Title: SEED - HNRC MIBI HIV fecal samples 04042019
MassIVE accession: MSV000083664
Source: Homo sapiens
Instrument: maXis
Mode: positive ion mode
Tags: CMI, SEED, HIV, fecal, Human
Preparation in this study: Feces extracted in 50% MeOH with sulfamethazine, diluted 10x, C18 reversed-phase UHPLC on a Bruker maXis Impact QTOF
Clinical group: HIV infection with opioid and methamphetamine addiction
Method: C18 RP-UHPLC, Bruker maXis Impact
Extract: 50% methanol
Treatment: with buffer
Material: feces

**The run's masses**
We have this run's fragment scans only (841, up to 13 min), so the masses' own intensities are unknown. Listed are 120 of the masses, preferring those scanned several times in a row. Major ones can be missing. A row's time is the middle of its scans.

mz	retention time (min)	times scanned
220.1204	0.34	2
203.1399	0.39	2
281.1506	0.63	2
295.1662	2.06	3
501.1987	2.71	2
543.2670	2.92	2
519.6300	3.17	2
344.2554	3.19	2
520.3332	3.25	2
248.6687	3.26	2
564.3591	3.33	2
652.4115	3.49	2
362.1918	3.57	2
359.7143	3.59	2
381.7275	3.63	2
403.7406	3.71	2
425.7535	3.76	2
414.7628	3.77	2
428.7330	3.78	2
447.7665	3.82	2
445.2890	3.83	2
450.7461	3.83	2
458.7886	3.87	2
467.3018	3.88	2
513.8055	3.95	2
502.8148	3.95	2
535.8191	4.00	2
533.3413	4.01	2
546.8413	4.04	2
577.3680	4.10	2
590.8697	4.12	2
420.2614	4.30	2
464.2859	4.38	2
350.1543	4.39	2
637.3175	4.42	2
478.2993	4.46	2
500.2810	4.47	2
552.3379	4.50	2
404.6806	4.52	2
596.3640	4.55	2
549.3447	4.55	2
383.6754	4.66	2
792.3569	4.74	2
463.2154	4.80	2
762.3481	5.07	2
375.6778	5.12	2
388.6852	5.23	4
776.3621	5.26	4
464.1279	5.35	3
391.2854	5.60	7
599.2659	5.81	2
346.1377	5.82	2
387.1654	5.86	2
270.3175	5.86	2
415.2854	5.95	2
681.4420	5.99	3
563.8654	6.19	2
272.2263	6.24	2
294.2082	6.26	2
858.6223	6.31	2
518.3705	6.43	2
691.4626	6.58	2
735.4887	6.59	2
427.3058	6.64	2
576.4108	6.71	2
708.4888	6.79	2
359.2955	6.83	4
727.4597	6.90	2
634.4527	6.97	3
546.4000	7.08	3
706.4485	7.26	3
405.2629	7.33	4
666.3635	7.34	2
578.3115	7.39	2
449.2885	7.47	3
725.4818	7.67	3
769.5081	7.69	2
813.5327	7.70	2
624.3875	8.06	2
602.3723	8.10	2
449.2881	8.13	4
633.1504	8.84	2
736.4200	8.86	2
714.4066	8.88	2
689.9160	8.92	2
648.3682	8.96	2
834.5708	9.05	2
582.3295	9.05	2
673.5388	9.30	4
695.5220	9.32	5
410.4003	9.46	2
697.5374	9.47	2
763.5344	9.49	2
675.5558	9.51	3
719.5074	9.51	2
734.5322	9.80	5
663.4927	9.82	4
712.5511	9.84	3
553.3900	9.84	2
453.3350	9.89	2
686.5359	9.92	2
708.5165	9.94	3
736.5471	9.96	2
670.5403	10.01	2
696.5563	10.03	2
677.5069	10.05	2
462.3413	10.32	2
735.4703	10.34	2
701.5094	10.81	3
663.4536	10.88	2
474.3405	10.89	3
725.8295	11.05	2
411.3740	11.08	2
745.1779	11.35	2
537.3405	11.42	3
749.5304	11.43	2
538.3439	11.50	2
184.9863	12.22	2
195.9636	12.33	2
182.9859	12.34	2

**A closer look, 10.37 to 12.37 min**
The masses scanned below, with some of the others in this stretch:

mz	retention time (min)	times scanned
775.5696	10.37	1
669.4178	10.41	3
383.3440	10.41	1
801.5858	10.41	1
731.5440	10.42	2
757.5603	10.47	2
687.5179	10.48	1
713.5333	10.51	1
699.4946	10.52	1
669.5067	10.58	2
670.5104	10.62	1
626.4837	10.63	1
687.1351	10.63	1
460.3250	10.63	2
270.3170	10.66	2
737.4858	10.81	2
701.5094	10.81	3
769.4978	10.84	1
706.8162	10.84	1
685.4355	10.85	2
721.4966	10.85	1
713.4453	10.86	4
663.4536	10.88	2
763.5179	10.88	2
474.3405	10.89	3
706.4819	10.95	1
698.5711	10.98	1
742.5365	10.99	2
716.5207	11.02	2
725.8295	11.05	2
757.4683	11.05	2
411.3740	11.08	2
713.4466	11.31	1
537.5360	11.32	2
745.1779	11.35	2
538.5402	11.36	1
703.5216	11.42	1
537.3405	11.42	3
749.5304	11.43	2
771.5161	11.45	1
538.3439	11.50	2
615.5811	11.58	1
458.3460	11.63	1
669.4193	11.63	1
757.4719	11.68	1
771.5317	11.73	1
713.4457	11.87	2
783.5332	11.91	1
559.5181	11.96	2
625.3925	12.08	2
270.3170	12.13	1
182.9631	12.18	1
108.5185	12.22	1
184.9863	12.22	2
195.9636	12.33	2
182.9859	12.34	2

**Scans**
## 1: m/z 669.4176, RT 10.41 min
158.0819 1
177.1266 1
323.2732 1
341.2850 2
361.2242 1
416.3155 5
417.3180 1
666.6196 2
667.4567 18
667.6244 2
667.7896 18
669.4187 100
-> Best ion formula, uncertain: C34H62NaO11+. Another ion of the same compound would help confirm this.

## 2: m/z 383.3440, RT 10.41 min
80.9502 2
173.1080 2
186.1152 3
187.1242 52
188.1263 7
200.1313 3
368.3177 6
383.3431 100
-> Best ion formula, uncertain: C26H43N2+. Estimated probability 0.82.
Assigned peaks:
- 383.3431: C26H43N2+ (precursor)
- 187.1242: C12H15N2+
- 173.1080: C11H13N2+

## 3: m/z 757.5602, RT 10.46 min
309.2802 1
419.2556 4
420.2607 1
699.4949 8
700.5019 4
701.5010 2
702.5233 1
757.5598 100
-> Best ion formula, uncertain: C44H78NaO8+. Another ion of the same compound would help confirm this.

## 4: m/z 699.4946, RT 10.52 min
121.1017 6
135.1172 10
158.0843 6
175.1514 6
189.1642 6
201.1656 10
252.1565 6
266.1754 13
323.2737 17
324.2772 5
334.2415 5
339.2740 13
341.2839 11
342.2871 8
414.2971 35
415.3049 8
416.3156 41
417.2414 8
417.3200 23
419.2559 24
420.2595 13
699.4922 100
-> By mass alone: 121.1017 C9H13+.

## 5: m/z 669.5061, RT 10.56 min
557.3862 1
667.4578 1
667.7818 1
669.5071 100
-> Reads as inorganic or metal-containing ion. A better scan would help confirm this. Estimated probability 0.77.

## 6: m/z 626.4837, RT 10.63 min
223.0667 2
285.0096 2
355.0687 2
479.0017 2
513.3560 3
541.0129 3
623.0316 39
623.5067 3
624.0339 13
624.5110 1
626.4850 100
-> Best ion formula, uncertain: C32H68NO10+. A better scan would help confirm this.

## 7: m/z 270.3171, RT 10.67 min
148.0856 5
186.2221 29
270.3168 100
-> Ion formula C18H40N+; adduct and structure open. Estimated probability 0.97. Likely class: Organonitrogen compounds. A better scan would help confirm this.
Assigned peaks:
- 270.3168: C18H40N+ (precursor)
- 186.2221: C12H28N+ loss of C6H12

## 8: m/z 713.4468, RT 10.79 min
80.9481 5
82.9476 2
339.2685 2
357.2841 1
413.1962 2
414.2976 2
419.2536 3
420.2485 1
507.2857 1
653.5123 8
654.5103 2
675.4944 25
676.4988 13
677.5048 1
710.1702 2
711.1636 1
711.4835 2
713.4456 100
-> Best ion formula, uncertain: C36H66NaO12+. Another ion of the same compound would help confirm this.

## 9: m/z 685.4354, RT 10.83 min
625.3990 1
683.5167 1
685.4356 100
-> Ion formula C42H63NaO4P+; adduct and structure open. Another ion of the same compound would help confirm this.

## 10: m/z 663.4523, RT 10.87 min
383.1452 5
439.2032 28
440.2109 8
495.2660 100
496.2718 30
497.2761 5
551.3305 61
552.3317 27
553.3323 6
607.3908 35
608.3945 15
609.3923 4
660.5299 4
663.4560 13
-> Ion formula C42H64O4P+; adduct and structure open. A better scan would help confirm this.

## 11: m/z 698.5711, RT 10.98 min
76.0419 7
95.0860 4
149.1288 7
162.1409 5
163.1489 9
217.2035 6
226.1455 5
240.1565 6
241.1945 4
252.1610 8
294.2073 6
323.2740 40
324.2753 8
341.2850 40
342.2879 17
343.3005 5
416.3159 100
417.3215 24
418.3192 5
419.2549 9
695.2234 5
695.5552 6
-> By mass alone: 163.1489 C12H19+, 149.1288 C6H17N2O2+.

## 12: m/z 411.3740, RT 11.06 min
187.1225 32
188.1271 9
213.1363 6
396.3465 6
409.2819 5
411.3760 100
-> Best ion formula, uncertain: C28H47N2+. A better scan would help confirm this.

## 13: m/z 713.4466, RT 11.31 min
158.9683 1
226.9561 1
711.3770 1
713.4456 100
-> Best ion formula, uncertain: C36H66NaO12+. Another ion of the same compound would help confirm this.

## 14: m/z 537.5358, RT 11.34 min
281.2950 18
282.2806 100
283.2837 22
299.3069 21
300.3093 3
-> Tentatively N-[2-(hexadecanoylamino)ethyl]hexadecanamide, CCCCCCCCCCCCCCCC(=O)NCCNC(=O)CCCCCCCCCCCCCCC or a related isomer (C34H68N2O2, [M+H]+). Estimated probability 0.68. Likely class: Fatty Acyls.
Assigned peaks:
- 299.3069: C18H39N2O+
- 282.2806: C18H36NO+

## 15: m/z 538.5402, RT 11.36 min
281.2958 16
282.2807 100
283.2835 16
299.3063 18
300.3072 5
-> Tentatively N-[2-(hexadecanoylamino)ethyl]hexadecanamide, CCCCCCCCCCCCCCCC(=O)NCCNC(=O)CCCCCCCCCCCCCCC or a related isomer (C34H68N2O2, [M+H]+). Estimated probability 0.56. Likely class: Fatty Acyls. The selected precursor is its M+1 isotope peak.

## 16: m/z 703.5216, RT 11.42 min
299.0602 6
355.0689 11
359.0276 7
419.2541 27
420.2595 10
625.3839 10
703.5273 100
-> Best ion formula, uncertain: C39H72N2NaO7+.

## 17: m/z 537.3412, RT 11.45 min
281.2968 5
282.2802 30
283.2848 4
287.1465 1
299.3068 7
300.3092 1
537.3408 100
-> Best ion formula, uncertain: C28H50NaO8+. Another ion of the same compound would help confirm this.

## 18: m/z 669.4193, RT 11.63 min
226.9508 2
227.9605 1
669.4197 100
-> Best ion formula, uncertain: C34H62NaO11+. Another ion of the same compound would help confirm this.

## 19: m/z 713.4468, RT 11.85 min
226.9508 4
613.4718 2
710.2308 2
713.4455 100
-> Ion formula C36H66NaO12+; adduct and structure open. Another ion of the same compound would help confirm this.

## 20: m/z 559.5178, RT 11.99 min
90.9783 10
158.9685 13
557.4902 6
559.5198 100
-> Reads as inorganic or metal-containing ion. A better scan would help confirm this. Estimated probability 0.78.

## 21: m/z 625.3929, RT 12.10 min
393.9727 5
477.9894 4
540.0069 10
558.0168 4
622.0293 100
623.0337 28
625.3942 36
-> Ion formula C32H58NaO10+; adduct and structure open. Another ion of the same compound would help confirm this. Some main peaks are unassigned, so the spectrum may be mixed.

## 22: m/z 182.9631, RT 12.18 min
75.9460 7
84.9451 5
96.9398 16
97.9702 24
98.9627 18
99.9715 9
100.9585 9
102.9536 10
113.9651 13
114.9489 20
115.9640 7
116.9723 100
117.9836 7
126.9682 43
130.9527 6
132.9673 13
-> Reads as inorganic or metal-containing ion. A better scan would help confirm this. Estimated probability 0.58.

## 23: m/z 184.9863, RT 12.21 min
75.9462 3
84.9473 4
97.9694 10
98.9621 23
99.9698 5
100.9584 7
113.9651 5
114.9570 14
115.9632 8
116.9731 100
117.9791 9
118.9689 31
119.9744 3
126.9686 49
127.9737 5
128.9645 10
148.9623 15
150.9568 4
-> Reads as inorganic or metal-containing ion. Estimated probability 0.80.

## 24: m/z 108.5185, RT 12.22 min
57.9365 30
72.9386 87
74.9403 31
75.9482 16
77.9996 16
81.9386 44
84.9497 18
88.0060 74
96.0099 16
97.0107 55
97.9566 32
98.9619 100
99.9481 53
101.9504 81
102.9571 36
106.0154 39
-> Reads as inorganic or metal-containing ion. Estimated probability 0.80.

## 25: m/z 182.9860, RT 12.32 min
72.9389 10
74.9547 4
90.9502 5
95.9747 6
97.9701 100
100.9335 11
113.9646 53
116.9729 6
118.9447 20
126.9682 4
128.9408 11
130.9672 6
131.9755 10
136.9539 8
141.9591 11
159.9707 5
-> Reads as inorganic or metal-containing ion. Estimated probability 0.80.

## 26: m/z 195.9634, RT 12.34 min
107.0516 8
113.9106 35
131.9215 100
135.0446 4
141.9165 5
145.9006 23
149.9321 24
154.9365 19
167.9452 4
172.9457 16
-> Reads as inorganic or metal-containing ion. Estimated probability 0.80.

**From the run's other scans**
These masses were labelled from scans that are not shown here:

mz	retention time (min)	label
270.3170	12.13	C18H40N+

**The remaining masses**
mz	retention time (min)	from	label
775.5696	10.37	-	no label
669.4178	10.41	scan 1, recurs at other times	tentatively C34H62NaO11+ (perhaps background, or a peak's tail)
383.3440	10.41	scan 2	tentatively C26H43N2+
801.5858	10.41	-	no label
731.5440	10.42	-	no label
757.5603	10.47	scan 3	tentatively C44H78NaO8+
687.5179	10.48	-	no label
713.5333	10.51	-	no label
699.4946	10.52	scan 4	no label
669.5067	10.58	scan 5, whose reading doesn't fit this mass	no label
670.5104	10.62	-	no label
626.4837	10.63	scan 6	tentatively C32H68NO10+
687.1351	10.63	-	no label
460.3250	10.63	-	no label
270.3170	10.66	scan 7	probably C18H40N+
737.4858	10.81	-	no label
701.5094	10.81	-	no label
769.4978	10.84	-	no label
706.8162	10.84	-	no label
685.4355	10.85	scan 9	probably C42H63NaO4P+
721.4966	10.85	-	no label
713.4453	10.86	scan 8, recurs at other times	tentatively C36H66NaO12+ (perhaps background, or a peak's tail)
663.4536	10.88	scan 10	probably C42H64O4P+
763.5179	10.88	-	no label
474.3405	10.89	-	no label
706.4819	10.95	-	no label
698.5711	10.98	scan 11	no label
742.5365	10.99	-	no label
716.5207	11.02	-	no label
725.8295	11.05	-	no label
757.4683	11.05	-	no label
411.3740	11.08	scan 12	tentatively C28H47N2+
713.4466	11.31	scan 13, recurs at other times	tentatively C36H66NaO12+ (perhaps background, or a peak's tail)
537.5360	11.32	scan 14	tentatively N-[2-(hexadecanoylamino)ethyl]hexadecanamide or an isomer, C34H68N2O2 [M+H]+, usually a lab contaminant
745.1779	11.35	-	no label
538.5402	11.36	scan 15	perhaps an isotope peak of C34H69N2O2+
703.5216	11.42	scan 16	tentatively C39H72N2NaO7+
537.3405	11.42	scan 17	tentatively C28H50NaO8+
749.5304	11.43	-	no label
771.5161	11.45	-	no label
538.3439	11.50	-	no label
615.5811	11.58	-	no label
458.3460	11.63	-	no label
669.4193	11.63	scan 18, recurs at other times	tentatively C34H62NaO11+ (perhaps background, or a peak's tail)
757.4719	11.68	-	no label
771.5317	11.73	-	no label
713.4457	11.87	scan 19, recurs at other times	probably C36H66NaO12+ (perhaps background, or a peak's tail)
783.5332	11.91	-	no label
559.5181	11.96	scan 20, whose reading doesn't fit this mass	no label
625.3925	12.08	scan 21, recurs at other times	probably C32H58NaO10+ (the spectrum may be mixed) (perhaps background, or a peak's tail)
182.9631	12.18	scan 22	probably an inorganic or metal-containing ion
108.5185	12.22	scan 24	probably an inorganic or metal-containing ion
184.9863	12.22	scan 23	probably an inorganic or metal-containing ion
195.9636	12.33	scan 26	probably an inorganic or metal-containing ion
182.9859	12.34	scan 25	probably an inorganic or metal-containing ion